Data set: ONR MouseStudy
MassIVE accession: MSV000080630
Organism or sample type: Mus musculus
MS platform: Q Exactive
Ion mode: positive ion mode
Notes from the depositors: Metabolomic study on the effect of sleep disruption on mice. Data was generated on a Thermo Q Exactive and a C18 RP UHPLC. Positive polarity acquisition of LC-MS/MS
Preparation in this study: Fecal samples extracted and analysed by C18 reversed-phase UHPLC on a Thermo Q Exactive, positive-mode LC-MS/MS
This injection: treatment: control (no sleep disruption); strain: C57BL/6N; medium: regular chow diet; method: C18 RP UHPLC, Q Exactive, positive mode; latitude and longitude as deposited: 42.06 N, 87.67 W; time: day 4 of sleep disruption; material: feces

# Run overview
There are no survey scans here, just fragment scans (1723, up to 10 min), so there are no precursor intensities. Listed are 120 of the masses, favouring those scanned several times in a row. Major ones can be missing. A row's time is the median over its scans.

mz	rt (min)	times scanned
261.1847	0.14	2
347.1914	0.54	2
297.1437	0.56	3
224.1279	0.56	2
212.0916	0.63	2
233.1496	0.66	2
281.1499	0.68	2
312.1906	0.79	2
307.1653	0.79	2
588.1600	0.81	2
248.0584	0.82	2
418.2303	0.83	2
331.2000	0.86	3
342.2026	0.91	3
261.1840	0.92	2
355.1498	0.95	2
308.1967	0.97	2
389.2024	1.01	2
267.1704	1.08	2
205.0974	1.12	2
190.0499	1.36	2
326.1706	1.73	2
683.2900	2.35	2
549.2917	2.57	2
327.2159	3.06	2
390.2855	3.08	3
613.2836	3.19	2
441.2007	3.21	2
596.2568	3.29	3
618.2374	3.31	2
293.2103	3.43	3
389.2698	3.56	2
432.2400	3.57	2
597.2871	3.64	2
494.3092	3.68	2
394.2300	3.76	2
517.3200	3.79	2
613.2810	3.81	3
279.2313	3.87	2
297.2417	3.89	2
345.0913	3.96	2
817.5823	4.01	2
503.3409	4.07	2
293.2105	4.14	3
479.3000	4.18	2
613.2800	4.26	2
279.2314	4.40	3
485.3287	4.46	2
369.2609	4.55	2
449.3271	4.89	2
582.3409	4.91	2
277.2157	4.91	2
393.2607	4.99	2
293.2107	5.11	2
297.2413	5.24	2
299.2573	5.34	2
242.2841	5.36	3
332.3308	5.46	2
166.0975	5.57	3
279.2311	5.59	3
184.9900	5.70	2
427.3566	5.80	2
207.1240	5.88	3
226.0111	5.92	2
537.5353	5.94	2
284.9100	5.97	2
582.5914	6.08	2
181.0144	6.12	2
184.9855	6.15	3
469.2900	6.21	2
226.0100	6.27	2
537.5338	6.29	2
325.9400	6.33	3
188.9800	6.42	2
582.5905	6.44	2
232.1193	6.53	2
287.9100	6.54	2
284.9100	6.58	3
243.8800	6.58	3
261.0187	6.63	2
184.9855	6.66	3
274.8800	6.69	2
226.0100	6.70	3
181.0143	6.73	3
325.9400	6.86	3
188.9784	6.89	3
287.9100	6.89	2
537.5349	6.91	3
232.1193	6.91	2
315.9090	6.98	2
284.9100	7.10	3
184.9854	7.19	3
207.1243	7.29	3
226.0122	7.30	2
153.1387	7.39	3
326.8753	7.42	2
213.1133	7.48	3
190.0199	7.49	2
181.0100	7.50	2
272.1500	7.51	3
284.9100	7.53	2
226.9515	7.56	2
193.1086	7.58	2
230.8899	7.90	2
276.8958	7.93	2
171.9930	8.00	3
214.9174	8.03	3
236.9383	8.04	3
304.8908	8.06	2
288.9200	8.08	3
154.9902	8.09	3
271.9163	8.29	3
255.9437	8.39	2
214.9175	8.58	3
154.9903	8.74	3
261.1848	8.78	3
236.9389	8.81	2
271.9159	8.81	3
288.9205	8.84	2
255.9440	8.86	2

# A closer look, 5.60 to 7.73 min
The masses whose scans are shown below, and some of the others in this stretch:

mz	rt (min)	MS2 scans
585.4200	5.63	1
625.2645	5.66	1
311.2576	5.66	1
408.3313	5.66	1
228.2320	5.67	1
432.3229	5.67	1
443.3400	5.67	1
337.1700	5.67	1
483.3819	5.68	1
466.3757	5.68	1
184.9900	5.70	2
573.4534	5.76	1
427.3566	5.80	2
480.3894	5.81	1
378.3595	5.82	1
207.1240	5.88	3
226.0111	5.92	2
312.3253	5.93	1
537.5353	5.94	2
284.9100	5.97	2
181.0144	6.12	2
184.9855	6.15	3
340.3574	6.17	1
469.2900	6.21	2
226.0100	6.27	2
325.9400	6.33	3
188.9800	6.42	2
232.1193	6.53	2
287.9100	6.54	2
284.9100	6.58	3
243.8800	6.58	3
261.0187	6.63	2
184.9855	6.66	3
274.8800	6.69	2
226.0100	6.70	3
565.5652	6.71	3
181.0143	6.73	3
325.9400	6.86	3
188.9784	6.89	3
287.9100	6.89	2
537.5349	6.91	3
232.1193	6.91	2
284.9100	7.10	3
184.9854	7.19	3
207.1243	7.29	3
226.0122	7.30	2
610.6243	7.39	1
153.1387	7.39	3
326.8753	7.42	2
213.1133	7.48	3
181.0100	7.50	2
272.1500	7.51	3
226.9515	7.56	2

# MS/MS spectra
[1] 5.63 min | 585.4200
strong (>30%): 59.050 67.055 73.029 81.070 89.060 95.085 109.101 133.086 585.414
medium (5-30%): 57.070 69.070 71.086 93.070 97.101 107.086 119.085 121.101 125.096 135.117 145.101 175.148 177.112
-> Fragments with one fitting formula: 109.101 C8H13+, 95.085 C7H11+, 89.060 C4H9O2+, 81.070 C6H9+, 59.050 C3H7O+. Possible markers: 89.060 (polyethylene glycol unit). Candidate ion formulas, none certain: C29H61O11+, score 0.11.

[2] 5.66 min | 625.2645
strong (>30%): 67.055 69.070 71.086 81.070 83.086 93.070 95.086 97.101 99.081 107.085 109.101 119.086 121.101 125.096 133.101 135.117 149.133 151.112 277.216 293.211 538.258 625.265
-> Fragments with one fitting formula: 109.101 C8H13+, 95.086 C7H11+, 93.070 C7H9+, 81.070 C6H9+, 67.055 C5H7+. Candidate ion formulas, none certain: C34H41O11+, score 0.21.

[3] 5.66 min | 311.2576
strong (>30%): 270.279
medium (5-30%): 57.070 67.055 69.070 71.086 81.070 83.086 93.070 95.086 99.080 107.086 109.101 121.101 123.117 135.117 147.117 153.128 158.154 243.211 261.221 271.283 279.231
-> Losses from the precursor: CH4O to 279.231. Composition C19H35O3+; not identified further. Confidence 1.00.

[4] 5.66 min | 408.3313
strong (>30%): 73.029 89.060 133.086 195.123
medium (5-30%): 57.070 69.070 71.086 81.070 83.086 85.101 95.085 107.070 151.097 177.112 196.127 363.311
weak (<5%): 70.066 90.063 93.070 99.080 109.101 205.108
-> Losses from the precursor: CH3NO to 363.311. Tentatively 2-[2-[2-(2-dodecoxyethoxy)ethoxy]ethoxy]ethyl formate, CCCCCCCCCCCCOCCOCCOCCOCCOC=O or a related isomer (C21H42O6, [M+NH4]+). Confidence 0.69. Class: Carboxylic acids and derivatives.

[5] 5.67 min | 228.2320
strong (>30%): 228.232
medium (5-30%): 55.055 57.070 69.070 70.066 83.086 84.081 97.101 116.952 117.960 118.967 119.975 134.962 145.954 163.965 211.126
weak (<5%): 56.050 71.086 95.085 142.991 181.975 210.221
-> Losses from the precursor: H2O to 210.221. Ion C14H30NO+, likely [M+H]+ of C14H29NO; structure open. Confidence 0.89.

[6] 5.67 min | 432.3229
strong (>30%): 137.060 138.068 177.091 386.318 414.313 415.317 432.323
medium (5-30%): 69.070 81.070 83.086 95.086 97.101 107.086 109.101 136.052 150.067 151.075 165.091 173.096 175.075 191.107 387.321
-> Losses from the precursor: H2O to 414.313, CH2O2 to 386.318. Fragments with one fitting formula: 109.101 C8H13+, 97.101 C7H13+, 95.086 C7H11+, 81.070 C6H9+, 69.070 C5H9+. Candidate ion formulas, none certain: C25H42N3O3+, score 0.86. If right, neutral C25H41N3O3, [M+H]+.

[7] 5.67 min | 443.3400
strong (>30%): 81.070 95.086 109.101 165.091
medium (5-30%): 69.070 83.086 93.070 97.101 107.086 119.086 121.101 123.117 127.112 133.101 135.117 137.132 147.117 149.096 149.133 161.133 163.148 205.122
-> Fragments with one fitting formula: 121.101 C9H13+, 109.101 C8H13+, 107.086 C8H11+, 95.086 C7H11+, 81.070 C6H9+.

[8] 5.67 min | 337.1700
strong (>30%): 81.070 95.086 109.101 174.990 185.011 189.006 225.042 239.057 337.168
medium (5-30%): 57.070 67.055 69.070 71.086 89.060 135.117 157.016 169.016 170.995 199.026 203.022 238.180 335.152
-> Fragments with one fitting formula: 135.117 C10H15+, 109.101 C8H13+, 95.086 C7H11+, 81.070 C6H9+, 69.070 C5H9+.

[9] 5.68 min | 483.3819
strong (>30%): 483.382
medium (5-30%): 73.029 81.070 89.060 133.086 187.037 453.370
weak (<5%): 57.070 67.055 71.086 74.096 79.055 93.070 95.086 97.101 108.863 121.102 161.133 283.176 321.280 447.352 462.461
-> Losses from the precursor: CH2O to 453.370. Ion C30H52NaO3+, likely [M+Na]+ of C30H52O3; structure open. A better scan would help confirm this. Confidence 0.81.

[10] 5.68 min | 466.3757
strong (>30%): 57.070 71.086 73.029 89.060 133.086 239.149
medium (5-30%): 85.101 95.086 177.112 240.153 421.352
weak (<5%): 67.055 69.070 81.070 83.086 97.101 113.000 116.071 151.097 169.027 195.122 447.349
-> Ion C24H52NO7+, likely [M+NH4]+ of C24H48O7; structure open. Confidence 0.79. Class: Carboxylic acids and derivatives. A better scan would help confirm this.
Structure candidates for C24H48O7 [M+NH4]+, most likely first: CCCCCCCCCCCCCC(=O)OCCOCCOCCOCCOCCO (0.05); CCCCCCCCCCCCCOCCOCCOCCOCCOCCOC=O (in silico) (0.05); CCCCCCCCCCCCOCCOCCOCCOCCOCCOC(C)=O (0.03); other (0.87)

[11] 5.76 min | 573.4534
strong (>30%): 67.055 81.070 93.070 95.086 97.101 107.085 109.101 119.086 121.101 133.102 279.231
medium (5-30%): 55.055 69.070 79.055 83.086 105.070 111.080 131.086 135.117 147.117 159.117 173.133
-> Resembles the [M+H]+ spectrum of 4,5,9,9,13,20,20-heptamethyl-24-oxahexacyclo[17.3.2.0<1,18>.0<4,17>.0<5,14>.0< 8,13>]tetracos-10-yl acetate (CC(=O)OC1CCC2(C)C(CCC3(C)C2CCC2C4C5OCC4(CCC5(C)C)CCC23C)C1(C)C, m/z 485.3989); the precursor differs by +C4H8O2. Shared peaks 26, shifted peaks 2. So [M+H]+ of C36H60O5. The scaffold is a hypothesis.

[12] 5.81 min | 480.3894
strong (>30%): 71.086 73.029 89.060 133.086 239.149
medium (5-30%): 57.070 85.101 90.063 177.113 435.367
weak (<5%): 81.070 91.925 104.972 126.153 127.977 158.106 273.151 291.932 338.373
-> Ion C25H54NO7+, likely [M+NH4]+ of C25H50O7; structure open. Confidence 0.93. Class: Carboxylic acids and derivatives.
Structure candidates for C25H50O7 [M+NH4]+, most likely first: CCCCCCCCCCCCCCOCCOCCOCCOCCOCCOC=O (in silico) (0.11); CCCCCCCCCCCCCOCCOCCOCCOCCOCCOC(C)=O (0.05); other (0.84)

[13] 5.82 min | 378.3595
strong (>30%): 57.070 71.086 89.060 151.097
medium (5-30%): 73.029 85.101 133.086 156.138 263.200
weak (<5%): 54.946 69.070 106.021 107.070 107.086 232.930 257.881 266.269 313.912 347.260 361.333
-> Composition C21H48NO4+; not identified further. Confidence 0.99. Class: Organooxygen compounds.

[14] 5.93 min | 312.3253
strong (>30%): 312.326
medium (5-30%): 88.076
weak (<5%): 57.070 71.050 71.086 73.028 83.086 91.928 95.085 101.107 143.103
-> Ion C20H42NO+, likely [M+H]+ of C20H41NO; structure open. Confidence 0.96.
Structure candidates for C20H41NO [M+H]+, most likely first: N-hexadecylbutanamide, CCCCCCCCCCCCCCCCNC(=O)CCC (0.35); N-hexadecyl-2-methylpropanamide, CCCCCCCCCCCCCCCCNC(=O)C(C)C (0.04); other (0.61)

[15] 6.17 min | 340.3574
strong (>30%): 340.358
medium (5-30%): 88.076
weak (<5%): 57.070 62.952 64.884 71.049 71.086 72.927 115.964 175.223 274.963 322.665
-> Ion C22H46NO+, likely [M+H]+ of C22H45NO; structure open. Confidence 0.97.
Structure candidates for C22H45NO [M+H]+, most likely first: N-octadecylbutanamide, CCCCCCCCCCCCCCCCCCNC(=O)CCC (0.47); 2-methyl-N-octadecylpropanamide, CCCCCCCCCCCCCCCCCCNC(=O)C(C)C (0.04); other (0.49)

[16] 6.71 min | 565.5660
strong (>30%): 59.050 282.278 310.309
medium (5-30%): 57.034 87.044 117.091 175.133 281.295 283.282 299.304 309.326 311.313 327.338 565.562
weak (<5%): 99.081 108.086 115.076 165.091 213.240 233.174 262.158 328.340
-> Ion C36H73N2O2+, likely [M+H]+ of C36H72N2O2; structure open. Confidence 1.00. Class: Fatty Acyls.
Structure candidates for C36H72N2O2 [M+H]+, most likely first: N-[2-(hexadecanoylamino)ethyl]octadecanamide, CCCCCCCCCCCCCCCCCC(=O)NCCNC(=O)CCCCCCCCCCCCCCC (0.56); other (0.44)

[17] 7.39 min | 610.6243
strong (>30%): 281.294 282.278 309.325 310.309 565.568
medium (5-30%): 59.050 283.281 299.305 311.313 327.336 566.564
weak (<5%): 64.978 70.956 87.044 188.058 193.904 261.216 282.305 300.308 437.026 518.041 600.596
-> Composition C38H80N3O2+; not identified further. Another ion of the same compound would help confirm this. Confidence 0.92.

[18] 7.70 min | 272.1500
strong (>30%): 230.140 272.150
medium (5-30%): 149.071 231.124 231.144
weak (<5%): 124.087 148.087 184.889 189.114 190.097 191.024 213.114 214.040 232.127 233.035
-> Composition C14H18N5O+; not identified further. Another ion of the same compound would help confirm this. Confidence 0.96.

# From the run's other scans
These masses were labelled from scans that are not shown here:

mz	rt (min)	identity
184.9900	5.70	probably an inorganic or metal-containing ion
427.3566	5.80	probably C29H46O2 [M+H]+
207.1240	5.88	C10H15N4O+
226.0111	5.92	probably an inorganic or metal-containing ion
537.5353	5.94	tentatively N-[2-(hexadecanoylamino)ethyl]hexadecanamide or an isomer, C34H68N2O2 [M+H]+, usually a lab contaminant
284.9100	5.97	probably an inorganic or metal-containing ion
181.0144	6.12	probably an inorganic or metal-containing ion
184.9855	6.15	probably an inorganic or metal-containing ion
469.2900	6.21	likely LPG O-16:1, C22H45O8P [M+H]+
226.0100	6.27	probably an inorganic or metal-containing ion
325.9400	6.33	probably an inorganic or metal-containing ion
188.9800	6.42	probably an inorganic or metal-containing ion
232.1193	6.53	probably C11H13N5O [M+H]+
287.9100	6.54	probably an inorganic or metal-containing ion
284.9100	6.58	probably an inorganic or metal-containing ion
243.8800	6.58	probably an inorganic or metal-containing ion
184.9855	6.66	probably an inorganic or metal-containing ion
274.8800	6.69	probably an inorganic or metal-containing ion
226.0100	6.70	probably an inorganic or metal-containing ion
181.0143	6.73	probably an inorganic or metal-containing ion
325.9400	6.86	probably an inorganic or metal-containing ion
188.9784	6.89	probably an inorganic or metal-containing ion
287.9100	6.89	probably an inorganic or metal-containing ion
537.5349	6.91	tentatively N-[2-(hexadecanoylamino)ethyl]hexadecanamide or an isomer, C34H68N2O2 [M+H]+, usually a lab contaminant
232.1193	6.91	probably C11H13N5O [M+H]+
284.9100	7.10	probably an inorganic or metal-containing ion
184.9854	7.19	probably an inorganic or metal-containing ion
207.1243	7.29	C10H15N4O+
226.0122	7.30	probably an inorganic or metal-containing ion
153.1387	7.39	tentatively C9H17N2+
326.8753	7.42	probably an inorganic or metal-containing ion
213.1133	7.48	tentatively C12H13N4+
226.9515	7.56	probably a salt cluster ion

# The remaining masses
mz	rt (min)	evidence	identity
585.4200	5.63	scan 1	unknown
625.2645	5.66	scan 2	unknown
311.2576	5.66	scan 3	C19H35O3+
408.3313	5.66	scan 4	tentatively 2-[2-[2-(2-dodecoxyethoxy)ethoxy]ethoxy]ethyl formate or an isomer, C21H42O6 [M+NH4]+, usually a lab contaminant
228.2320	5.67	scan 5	probably C14H29NO [M+H]+
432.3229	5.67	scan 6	unknown
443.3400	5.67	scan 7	unknown
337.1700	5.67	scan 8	unknown
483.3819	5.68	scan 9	probably C30H52O3 [M+Na]+
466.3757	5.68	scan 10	probably C24H48O7 [M+NH4]+, in a PEG-type series, so probably a contaminant
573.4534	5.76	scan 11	probably C36H60O5 [M+H]+
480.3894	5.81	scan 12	probably C25H50O7 [M+NH4]+
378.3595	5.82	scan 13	C21H48NO4+
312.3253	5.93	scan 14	probably C20H41NO [M+H]+
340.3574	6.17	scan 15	probably C22H45NO [M+H]+
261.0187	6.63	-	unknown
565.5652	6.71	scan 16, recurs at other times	probably C36H72N2O2 [M+H]+ (perhaps background, or a peak's tail)
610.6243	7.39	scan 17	probably C38H80N3O2+
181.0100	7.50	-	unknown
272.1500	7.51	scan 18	probably C14H18N5O+